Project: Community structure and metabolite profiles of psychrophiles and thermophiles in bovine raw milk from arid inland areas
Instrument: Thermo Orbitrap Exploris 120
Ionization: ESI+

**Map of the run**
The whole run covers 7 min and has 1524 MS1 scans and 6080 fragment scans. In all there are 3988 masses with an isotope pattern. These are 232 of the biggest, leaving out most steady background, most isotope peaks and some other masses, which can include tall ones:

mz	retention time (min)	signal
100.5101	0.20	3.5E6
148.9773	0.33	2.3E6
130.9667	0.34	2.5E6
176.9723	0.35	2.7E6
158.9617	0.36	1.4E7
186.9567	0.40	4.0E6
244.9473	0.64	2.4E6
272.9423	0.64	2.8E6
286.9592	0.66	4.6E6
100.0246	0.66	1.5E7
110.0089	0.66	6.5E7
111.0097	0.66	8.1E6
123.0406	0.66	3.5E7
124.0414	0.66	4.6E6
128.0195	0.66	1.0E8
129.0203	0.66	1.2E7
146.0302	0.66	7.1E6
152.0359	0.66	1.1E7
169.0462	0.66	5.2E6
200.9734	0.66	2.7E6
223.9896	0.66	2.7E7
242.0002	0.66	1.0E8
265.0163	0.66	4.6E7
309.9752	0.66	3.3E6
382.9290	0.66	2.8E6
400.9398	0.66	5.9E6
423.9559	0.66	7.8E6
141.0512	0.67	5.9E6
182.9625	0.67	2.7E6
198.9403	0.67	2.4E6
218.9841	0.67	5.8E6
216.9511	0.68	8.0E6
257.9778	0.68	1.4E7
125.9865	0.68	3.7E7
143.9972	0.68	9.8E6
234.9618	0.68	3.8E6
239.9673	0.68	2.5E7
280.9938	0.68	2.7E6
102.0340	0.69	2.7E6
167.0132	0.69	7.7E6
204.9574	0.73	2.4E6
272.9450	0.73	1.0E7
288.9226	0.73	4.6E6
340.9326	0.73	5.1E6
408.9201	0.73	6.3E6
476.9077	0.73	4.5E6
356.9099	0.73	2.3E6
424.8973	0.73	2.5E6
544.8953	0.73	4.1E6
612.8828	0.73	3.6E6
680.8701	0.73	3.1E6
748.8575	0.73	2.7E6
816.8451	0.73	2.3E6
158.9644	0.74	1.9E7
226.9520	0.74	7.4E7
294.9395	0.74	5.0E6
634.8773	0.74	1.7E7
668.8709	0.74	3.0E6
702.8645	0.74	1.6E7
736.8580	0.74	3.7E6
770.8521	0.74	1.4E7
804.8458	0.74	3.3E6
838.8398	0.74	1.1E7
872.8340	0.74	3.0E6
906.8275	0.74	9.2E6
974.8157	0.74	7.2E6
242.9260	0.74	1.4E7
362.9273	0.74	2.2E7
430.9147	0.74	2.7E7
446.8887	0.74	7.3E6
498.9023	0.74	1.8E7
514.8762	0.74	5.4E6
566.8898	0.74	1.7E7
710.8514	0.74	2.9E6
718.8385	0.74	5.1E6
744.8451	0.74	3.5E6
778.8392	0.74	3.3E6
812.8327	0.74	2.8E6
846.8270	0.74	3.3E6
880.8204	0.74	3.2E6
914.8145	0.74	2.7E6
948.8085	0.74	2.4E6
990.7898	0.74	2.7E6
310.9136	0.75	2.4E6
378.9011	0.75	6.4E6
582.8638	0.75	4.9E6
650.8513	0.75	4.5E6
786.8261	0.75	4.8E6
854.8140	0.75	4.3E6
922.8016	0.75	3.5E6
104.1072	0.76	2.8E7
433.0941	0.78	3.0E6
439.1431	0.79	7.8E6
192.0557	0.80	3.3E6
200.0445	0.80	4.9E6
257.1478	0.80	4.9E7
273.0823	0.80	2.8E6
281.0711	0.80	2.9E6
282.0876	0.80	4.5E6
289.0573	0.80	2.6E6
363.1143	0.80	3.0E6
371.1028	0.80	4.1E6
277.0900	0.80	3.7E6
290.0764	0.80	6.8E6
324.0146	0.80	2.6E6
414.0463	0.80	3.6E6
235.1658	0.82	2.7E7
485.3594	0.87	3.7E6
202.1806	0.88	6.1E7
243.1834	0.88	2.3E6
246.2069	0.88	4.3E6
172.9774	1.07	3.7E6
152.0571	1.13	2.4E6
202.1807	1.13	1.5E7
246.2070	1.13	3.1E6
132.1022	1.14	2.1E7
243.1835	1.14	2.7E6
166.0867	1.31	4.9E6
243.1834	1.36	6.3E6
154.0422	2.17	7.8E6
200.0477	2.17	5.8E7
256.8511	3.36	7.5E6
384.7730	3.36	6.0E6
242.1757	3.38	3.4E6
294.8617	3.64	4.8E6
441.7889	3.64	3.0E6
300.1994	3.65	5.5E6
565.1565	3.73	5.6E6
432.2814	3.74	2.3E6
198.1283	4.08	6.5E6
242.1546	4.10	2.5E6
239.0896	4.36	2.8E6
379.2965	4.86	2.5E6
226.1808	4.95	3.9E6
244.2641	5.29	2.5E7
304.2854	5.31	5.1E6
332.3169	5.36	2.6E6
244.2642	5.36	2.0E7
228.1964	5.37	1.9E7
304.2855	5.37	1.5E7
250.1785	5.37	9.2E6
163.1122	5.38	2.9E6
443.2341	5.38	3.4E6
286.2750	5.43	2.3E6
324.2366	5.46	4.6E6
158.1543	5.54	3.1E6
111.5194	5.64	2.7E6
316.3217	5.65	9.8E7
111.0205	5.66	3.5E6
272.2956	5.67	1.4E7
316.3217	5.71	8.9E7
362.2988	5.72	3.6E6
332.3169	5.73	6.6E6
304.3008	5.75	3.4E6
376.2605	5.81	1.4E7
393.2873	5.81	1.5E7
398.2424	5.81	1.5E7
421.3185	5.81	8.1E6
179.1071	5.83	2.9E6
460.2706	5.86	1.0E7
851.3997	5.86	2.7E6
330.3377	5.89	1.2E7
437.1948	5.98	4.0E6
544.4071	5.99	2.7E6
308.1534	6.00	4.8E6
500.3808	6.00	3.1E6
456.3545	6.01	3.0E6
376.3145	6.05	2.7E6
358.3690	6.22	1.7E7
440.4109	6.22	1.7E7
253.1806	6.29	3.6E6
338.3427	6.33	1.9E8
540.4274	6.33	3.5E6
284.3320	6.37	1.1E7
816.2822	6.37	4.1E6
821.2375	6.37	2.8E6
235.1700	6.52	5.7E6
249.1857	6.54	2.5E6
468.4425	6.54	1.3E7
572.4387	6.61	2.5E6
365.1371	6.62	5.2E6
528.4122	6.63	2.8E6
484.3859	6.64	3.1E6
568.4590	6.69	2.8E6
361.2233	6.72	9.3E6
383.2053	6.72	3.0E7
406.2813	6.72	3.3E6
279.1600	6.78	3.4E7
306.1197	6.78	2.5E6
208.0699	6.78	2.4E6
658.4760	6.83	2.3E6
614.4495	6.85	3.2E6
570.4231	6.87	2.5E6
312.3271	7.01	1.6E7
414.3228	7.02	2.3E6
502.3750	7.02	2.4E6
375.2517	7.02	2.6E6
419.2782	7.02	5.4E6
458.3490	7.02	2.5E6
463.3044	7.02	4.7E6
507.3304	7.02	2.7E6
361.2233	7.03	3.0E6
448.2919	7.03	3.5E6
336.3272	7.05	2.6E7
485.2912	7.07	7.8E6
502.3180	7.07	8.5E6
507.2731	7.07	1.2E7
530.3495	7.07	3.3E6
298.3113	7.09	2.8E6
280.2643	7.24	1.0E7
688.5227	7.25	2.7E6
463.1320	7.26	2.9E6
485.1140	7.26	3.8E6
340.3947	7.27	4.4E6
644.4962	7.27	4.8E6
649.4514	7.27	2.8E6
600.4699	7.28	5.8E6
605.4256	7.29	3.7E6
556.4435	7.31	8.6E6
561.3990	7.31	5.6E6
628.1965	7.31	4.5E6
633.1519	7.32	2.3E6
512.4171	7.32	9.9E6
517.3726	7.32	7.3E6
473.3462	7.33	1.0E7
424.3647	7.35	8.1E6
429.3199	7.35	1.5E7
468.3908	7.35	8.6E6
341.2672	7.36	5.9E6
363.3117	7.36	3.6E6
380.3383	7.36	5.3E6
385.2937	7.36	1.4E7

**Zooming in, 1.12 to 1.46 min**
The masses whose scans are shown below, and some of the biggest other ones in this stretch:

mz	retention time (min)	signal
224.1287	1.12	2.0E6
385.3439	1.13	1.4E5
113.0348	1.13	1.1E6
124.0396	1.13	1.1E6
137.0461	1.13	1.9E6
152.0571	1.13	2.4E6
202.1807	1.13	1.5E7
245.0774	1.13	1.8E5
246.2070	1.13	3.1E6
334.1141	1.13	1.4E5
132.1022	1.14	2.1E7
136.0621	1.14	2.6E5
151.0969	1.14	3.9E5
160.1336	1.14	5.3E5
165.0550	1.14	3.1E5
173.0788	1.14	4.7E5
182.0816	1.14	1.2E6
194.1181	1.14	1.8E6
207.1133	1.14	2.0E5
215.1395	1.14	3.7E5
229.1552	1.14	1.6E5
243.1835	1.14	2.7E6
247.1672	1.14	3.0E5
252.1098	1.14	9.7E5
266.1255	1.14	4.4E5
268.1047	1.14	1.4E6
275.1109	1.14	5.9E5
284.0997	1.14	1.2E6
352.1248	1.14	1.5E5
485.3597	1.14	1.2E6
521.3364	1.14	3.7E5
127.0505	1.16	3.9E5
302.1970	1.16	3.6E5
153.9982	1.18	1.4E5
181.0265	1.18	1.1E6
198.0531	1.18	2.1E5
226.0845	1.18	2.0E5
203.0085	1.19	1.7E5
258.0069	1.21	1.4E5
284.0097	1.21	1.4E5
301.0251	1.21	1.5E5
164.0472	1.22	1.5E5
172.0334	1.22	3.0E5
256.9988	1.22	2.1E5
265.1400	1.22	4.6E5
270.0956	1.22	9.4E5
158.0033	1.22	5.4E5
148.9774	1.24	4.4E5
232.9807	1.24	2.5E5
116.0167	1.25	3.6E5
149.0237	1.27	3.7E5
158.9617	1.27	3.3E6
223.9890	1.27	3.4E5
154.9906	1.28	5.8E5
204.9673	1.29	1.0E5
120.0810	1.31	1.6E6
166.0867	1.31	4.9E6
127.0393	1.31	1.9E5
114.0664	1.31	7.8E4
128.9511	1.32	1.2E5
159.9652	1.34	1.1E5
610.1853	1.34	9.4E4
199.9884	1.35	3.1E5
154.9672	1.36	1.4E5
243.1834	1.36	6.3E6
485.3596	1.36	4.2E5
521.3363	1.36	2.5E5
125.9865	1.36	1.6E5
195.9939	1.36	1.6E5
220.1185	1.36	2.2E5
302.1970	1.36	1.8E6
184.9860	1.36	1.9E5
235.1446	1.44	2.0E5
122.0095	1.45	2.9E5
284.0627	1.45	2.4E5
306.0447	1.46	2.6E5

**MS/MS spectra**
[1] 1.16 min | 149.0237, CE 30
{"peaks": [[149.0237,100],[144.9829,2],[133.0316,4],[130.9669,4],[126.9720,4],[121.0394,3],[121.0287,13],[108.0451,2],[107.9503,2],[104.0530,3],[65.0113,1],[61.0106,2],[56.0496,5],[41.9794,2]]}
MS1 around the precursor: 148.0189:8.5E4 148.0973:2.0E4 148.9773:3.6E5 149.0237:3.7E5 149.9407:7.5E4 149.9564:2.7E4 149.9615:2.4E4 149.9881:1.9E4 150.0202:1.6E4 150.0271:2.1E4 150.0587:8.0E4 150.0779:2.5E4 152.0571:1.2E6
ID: Composition C8H5O3+; not identified further. This scan alone may not settle the call. The spectrum may be mixed.

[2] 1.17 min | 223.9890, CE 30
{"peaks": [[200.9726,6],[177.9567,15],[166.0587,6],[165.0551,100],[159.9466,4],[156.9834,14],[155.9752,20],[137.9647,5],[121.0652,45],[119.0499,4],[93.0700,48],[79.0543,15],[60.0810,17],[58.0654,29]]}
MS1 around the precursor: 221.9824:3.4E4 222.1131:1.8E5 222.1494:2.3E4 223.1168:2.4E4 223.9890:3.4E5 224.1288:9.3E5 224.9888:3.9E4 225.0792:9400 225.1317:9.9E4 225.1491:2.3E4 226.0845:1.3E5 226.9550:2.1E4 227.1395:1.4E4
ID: Likely inorganic or metal-containing ion. This scan alone may not settle the call. The spectrum may be mixed.

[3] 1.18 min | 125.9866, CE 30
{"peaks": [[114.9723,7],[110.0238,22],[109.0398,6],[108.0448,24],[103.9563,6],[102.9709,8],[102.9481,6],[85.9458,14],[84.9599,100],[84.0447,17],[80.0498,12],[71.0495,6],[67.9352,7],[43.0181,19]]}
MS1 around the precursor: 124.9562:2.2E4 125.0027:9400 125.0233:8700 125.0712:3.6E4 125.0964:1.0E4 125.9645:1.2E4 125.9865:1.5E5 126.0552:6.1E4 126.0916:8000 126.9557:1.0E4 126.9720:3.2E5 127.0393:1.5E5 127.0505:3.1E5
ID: Likely inorganic or metal-containing ion.

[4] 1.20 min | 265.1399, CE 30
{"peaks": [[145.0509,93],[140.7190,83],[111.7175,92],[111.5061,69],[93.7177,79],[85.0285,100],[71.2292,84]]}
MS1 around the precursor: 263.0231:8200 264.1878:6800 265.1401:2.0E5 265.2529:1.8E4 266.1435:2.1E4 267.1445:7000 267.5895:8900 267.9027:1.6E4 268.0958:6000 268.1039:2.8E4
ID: Best ion formula, uncertain: C10H21N2O6+. This ion alone may not settle the call. Much of the strong signal is not assigned to this ion.

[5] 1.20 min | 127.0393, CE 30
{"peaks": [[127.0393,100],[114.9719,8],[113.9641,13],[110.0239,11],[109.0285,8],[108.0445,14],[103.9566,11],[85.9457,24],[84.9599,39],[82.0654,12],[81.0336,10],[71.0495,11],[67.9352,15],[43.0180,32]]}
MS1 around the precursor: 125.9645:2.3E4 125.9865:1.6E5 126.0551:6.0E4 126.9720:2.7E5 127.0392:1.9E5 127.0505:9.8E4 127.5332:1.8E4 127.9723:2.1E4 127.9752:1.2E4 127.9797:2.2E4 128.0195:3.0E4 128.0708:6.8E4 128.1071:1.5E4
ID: Composition C6H7O3+; not identified further. The spectrum may be mixed.

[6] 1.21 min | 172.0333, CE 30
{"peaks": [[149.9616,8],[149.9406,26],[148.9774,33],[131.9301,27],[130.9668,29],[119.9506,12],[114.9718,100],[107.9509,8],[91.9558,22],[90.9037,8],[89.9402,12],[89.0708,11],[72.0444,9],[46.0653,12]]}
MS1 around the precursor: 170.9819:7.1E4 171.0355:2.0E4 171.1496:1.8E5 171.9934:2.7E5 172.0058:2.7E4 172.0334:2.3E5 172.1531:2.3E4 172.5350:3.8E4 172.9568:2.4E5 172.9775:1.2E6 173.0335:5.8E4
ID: Likely inorganic or metal-containing ion. The spectrum may be mixed.

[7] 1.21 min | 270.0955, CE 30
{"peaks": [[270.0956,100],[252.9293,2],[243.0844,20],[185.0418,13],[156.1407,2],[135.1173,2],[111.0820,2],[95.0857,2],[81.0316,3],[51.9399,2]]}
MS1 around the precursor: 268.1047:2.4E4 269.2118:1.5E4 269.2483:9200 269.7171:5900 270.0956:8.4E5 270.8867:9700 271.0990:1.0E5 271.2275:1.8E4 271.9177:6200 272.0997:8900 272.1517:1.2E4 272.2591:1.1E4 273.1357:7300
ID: Best ion formula, uncertain: C10H17NNaO6+.
Structure candidates for C10H17NO6 [M+Na]+, most likely first:
  Linamarin, CC(C)(C#N)OC1OC(CO)C(O)C(O)C1O (21%)
  something else (79%)
Fragment ions:
  m/z 270.0956 C10H17NNaO6+ (precursor)
  m/z 243.0844 C9H16NaO6+
  m/z 185.0418 C6H10NaO5+
  m/z 95.0857 C7H11+
  m/z 81.0316 C3H6NaO+

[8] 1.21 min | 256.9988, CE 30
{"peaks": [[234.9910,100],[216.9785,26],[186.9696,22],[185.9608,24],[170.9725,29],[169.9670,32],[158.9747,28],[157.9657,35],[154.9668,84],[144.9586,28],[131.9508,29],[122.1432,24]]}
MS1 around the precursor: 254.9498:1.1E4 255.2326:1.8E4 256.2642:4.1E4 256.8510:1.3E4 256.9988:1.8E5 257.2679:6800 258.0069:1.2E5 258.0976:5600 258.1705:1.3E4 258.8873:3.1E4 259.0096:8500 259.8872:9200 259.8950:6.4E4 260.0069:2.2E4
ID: Likely inorganic or metal-containing ion.

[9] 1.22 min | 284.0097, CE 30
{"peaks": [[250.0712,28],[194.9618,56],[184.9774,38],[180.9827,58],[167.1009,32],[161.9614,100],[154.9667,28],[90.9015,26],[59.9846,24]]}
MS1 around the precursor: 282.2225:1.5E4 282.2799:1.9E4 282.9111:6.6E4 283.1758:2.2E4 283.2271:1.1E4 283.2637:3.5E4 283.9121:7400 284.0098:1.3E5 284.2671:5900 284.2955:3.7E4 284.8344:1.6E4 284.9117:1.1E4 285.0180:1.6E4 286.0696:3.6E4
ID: Likely inorganic or metal-containing ion.

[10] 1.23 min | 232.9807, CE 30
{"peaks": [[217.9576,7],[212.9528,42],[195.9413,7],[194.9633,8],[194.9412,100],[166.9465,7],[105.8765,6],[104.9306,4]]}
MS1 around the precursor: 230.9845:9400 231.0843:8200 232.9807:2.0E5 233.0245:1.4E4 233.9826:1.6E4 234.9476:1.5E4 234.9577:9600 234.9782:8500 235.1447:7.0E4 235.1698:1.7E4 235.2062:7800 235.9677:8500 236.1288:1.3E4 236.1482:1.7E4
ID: Likely inorganic or metal-containing ion.

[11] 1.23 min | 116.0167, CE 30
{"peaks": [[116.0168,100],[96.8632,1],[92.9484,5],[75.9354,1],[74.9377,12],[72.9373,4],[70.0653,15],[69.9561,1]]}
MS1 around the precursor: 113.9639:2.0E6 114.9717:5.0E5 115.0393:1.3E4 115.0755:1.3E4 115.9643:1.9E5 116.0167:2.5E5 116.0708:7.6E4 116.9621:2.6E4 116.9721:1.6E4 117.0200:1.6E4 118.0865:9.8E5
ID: Likely inorganic or metal-containing ion. The spectrum may be mixed.

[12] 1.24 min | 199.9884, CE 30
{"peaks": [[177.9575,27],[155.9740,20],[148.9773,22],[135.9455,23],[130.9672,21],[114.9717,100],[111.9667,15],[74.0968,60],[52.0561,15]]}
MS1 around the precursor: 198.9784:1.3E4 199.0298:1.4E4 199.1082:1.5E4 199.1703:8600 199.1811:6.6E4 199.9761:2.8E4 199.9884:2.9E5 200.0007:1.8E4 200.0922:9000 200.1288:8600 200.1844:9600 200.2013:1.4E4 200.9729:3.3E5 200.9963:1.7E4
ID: Likely inorganic or metal-containing ion.

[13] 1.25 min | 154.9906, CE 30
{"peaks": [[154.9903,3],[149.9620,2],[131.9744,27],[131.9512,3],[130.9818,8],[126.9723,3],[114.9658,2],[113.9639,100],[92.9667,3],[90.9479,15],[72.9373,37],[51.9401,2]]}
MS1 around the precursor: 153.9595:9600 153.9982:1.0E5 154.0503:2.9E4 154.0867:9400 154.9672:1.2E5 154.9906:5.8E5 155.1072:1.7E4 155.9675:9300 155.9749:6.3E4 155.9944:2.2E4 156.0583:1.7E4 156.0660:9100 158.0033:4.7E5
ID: Likely inorganic or metal-containing ion.

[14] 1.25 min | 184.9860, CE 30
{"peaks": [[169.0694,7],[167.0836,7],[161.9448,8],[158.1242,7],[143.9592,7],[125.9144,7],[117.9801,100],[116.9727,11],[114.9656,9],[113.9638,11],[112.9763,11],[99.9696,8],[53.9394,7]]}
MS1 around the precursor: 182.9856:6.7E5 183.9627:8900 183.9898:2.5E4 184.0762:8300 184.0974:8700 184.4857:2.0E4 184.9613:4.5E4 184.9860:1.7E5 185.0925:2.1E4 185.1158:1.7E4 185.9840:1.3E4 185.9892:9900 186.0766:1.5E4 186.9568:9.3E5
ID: Likely inorganic or metal-containing ion.

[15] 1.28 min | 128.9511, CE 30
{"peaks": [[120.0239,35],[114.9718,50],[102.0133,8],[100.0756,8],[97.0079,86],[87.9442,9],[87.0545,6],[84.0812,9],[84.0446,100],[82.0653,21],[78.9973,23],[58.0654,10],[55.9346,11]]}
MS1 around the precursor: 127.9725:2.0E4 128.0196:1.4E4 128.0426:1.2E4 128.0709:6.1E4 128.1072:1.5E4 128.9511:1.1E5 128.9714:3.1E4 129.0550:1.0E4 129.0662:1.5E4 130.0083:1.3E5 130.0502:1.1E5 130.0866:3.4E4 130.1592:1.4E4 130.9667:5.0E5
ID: Best ion formula, uncertain: C2H3Cl2O2+. This spectrum alone may not be enough to confirm it. Much of the strong signal is not assigned to this ion.

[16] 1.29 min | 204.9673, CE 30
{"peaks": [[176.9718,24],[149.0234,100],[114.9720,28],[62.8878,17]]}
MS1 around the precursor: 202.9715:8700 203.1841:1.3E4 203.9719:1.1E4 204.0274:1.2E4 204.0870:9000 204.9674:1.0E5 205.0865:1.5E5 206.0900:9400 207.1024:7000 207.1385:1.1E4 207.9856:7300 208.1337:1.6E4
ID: Likely inorganic or metal-containing ion. This scan alone may not settle the call. The spectrum may be mixed.

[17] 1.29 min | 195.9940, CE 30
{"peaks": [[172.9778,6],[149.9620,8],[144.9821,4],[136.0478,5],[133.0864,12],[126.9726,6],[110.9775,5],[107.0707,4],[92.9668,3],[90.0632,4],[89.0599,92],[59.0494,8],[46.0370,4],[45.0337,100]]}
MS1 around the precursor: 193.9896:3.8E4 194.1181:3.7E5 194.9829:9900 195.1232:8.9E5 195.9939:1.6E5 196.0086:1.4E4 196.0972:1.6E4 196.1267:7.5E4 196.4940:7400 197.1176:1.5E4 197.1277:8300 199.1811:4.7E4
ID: Likely inorganic or metal-containing ion. This scan alone may not settle the call.

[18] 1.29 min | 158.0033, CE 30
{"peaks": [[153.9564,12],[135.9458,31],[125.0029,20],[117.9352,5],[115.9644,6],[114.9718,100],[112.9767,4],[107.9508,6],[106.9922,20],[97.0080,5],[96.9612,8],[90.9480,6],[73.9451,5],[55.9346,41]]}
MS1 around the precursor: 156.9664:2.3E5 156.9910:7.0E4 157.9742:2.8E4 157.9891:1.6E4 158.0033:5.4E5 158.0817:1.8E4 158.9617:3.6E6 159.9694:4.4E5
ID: Likely inorganic or metal-containing ion.

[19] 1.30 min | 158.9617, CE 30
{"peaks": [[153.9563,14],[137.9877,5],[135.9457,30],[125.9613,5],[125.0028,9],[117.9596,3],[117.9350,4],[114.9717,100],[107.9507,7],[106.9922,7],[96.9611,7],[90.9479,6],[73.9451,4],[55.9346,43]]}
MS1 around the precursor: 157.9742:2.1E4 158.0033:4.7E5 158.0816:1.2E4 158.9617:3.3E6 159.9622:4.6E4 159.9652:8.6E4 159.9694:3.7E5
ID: Likely salt cluster ion.

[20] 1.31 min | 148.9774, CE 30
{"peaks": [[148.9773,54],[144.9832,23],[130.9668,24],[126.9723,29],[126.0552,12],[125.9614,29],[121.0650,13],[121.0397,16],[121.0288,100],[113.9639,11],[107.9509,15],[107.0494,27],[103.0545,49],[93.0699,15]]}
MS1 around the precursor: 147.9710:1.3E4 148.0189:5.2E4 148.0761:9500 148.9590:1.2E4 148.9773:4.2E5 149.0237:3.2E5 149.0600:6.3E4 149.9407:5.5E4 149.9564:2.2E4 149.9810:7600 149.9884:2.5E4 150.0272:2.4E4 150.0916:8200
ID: Likely inorganic or metal-containing ion. This scan alone may not settle the call. The spectrum may be mixed.

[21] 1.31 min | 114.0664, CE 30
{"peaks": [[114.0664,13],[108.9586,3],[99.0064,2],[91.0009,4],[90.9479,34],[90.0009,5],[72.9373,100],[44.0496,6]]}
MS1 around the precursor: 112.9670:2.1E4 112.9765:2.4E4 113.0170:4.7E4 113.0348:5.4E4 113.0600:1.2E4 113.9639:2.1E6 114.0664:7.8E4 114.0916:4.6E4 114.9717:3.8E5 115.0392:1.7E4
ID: Best ion formula, uncertain: C4H8N3O+. Much of the strong signal is not assigned to this ion. The spectrum may be mixed.

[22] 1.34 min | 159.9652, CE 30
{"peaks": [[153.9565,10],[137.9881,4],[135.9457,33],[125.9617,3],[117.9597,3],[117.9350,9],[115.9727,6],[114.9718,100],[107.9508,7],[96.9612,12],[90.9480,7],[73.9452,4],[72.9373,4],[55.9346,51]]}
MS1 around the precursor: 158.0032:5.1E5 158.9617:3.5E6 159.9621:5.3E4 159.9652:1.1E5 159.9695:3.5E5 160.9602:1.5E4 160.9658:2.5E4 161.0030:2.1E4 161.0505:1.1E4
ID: Likely inorganic or metal-containing ion. The spectrum may be mixed.

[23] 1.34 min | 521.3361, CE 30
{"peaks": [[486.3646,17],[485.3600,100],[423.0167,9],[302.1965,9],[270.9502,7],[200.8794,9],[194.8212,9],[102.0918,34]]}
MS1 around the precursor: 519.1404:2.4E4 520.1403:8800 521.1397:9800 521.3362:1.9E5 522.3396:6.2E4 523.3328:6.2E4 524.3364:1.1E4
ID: Candidate ion formulas, none certain: C26H50ClN2O6+, score 0.14. Precursor loses HCl to 485.3600. Small ions: 102.0918 C5H12NO+.

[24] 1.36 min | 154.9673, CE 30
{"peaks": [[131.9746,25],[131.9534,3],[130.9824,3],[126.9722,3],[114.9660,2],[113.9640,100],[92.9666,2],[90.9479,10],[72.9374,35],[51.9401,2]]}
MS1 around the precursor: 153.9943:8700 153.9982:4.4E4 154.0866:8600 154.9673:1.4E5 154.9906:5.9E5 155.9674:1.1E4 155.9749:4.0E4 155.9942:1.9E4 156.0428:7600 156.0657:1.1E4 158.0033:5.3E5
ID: Likely inorganic or metal-containing ion. The spectrum may be mixed.

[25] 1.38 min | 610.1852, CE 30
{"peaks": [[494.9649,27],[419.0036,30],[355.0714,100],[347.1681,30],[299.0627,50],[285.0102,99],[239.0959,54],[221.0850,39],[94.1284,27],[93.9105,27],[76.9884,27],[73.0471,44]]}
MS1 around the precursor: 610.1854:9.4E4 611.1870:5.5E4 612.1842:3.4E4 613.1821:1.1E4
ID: Likely siloxane background ion.

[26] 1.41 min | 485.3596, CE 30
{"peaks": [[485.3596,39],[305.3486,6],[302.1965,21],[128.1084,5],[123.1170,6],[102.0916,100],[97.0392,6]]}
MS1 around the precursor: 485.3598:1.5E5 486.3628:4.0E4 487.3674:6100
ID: [M+H]+ of C26H48N2O6, probably CC1(C)CC(OC(=O)CCC(=O)OC2CC(C)(C)N(CCO)C(C)(C)C2)CC(C)(C)N1CCO.
Structure candidates for C26H48N2O6 [M+H]+, most likely first:
  CC1(C)CC(OC(=O)CCC(=O)OC2CC(C)(C)N(CCO)C(C)(C)C2)CC(C)(C)N1CCO (71%)
  CCON1C(C)(C)CC(OC(=O)CCC(=O)OC2CC(C)(C)N(OCC)C(C)(C)C2)CC1(C)C (4%)
  something else (25%)
Fragment ions:
  m/z 485.3596 C26H49N2O6+ (precursor)
  m/z 302.1965 C15H28NO5+
  m/z 123.1170 C9H15+
  m/z 102.0916 C5H12NO+
  m/z 97.0392 C4H5N2O+

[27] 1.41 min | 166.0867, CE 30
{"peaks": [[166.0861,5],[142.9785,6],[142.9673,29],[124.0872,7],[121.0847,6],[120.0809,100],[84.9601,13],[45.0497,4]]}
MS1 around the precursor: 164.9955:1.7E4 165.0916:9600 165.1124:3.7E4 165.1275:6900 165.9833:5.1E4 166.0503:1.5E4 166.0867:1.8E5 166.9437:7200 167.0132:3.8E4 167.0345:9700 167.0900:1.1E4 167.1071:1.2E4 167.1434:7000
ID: Best ion formula, uncertain: C9H12NO2+. This spectrum alone may not be enough to confirm it.
Structure candidates for C9H11NO2 [M+H]+, most likely first:
  Phenylalanine, NC(Cc1ccccc1)C(=O)O (10%)
  something else (90%)
Fragment ions:
  m/z 166.0861 C9H12NO2+ (precursor)
  m/z 120.0809 C8H10N+

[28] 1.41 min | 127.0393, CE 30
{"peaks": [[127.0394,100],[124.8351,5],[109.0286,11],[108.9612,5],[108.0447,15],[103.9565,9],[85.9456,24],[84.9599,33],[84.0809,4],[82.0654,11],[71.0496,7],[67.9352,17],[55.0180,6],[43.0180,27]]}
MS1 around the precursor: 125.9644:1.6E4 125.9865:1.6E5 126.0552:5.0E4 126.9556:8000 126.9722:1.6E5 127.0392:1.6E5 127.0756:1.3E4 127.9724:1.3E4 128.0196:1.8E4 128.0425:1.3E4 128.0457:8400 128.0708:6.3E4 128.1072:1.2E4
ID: Precursor loses H2O to 109.0286. Small ions: 109.0286 C6H5O2+, 71.0496 C4H7O+, 55.0180 C3H3O+, 43.0180 C2H3O+. The spectrum may be mixed.

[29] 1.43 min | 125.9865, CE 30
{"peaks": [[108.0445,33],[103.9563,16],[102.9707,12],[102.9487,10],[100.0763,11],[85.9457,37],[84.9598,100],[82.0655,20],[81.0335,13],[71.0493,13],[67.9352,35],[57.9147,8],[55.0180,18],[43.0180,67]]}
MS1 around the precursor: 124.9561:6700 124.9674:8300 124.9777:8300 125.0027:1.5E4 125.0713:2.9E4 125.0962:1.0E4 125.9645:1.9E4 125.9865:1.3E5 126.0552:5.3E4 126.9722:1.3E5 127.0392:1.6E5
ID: Likely inorganic or metal-containing ion.

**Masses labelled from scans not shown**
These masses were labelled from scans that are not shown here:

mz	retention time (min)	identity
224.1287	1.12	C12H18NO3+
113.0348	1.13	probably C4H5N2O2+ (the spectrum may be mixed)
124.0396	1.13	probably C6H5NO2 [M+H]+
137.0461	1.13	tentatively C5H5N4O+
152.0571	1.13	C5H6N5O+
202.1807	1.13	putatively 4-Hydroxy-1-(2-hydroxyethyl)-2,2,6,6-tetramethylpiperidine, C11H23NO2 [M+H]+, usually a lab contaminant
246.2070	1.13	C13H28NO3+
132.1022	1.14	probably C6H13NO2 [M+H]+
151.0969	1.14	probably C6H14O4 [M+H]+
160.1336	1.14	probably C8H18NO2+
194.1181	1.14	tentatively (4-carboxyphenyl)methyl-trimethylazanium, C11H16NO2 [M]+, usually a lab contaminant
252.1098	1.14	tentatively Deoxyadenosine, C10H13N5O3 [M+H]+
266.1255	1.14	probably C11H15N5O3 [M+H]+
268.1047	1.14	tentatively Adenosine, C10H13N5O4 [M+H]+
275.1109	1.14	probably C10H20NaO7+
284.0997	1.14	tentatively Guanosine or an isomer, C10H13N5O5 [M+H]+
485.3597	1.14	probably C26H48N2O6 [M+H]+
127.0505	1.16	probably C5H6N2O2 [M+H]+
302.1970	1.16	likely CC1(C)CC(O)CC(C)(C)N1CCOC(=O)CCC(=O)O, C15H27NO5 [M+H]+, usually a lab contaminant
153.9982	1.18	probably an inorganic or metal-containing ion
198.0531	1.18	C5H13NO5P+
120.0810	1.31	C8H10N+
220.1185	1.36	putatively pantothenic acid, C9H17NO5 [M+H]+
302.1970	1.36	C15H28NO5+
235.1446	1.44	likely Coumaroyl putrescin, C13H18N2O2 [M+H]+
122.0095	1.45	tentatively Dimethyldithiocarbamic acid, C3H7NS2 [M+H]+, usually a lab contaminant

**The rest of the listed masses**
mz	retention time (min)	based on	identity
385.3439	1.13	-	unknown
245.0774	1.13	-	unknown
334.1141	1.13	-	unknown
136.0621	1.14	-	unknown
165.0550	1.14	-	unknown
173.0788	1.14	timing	probably [M+Na]+ of the molecule that gives 151.0969 (C6H14O4)
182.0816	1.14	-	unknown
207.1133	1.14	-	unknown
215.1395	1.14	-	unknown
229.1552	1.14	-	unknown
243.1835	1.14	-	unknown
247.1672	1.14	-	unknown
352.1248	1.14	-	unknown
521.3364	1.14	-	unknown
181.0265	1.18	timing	probably [M+H]+ of the molecule that gives 198.0531 (C5H9O5P)
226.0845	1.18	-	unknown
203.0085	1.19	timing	probably [M+Na]+ of the molecule that gives 198.0531 (C5H9O5P)
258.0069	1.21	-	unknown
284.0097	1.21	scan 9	probably an inorganic or metal-containing ion
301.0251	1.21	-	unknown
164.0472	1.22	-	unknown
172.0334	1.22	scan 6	probably an inorganic or metal-containing ion
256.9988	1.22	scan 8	probably an inorganic or metal-containing ion
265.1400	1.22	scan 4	tentatively C10H21N2O6+ (the spectrum may be mixed)
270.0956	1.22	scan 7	tentatively C10H17NNaO6+
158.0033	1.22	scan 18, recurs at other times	probably an inorganic or metal-containing ion (perhaps background, or a peak's tail)
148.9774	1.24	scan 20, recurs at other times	probably an inorganic or metal-containing ion (perhaps background, or a peak's tail)
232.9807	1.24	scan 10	probably an inorganic or metal-containing ion
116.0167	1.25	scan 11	probably an inorganic or metal-containing ion
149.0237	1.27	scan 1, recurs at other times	probably C8H5O3+ (the spectrum may be mixed) (perhaps background, or a peak's tail)
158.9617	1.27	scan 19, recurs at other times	probably a salt cluster ion (perhaps background, or a peak's tail)
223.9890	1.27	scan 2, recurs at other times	probably an inorganic or metal-containing ion (perhaps background, or a peak's tail)
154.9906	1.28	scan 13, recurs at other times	probably an inorganic or metal-containing ion (perhaps background, or a peak's tail)
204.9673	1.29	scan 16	probably an inorganic or metal-containing ion
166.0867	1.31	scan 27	tentatively C9H12NO2+
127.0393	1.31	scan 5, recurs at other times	probably C6H7O3+ (the spectrum may be mixed) (perhaps background, or a peak's tail)
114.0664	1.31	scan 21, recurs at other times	tentatively C4H8N3O+ (the spectrum may be mixed) (perhaps background, or a peak's tail)
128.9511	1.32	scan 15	tentatively C2H3Cl2O2+ (the spectrum may be mixed)
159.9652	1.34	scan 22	probably an inorganic or metal-containing ion
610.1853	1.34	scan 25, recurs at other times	probably a siloxane background ion (perhaps background, or a peak's tail)
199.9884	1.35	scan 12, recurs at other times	probably an inorganic or metal-containing ion (perhaps background, or a peak's tail)
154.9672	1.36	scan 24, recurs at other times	probably an inorganic or metal-containing ion (perhaps background, or a peak's tail)
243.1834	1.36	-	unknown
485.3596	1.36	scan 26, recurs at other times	likely CC1(C)CC(OC(=O)CCC(=O)OC2CC(C)(C)N(CCO)C(C)(C)C2)CC(C)(C)N1CCO, C26H48N2O6 [M+H]+, usually a lab contaminant (perhaps background, or a peak's tail)
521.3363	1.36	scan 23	unknown
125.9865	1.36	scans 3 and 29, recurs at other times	probably an inorganic or metal-containing ion (perhaps background, or a peak's tail)
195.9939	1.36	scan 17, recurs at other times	probably an inorganic or metal-containing ion (perhaps background, or a peak's tail)
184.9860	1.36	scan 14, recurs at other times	probably an inorganic or metal-containing ion (perhaps background, or a peak's tail)
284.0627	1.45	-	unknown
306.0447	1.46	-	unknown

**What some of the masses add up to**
- At 1.14 min, 2 masses probably come from one molecule, C6H14O4: 151.0969 [M+H]+ and 173.0788 [M+Na]+.
- At 1.18 min, 3 masses probably come from one molecule, C5H9O5P: 198.0531 [M+NH4]+, 181.0265 [M+H]+ and 203.0085 [M+Na]+.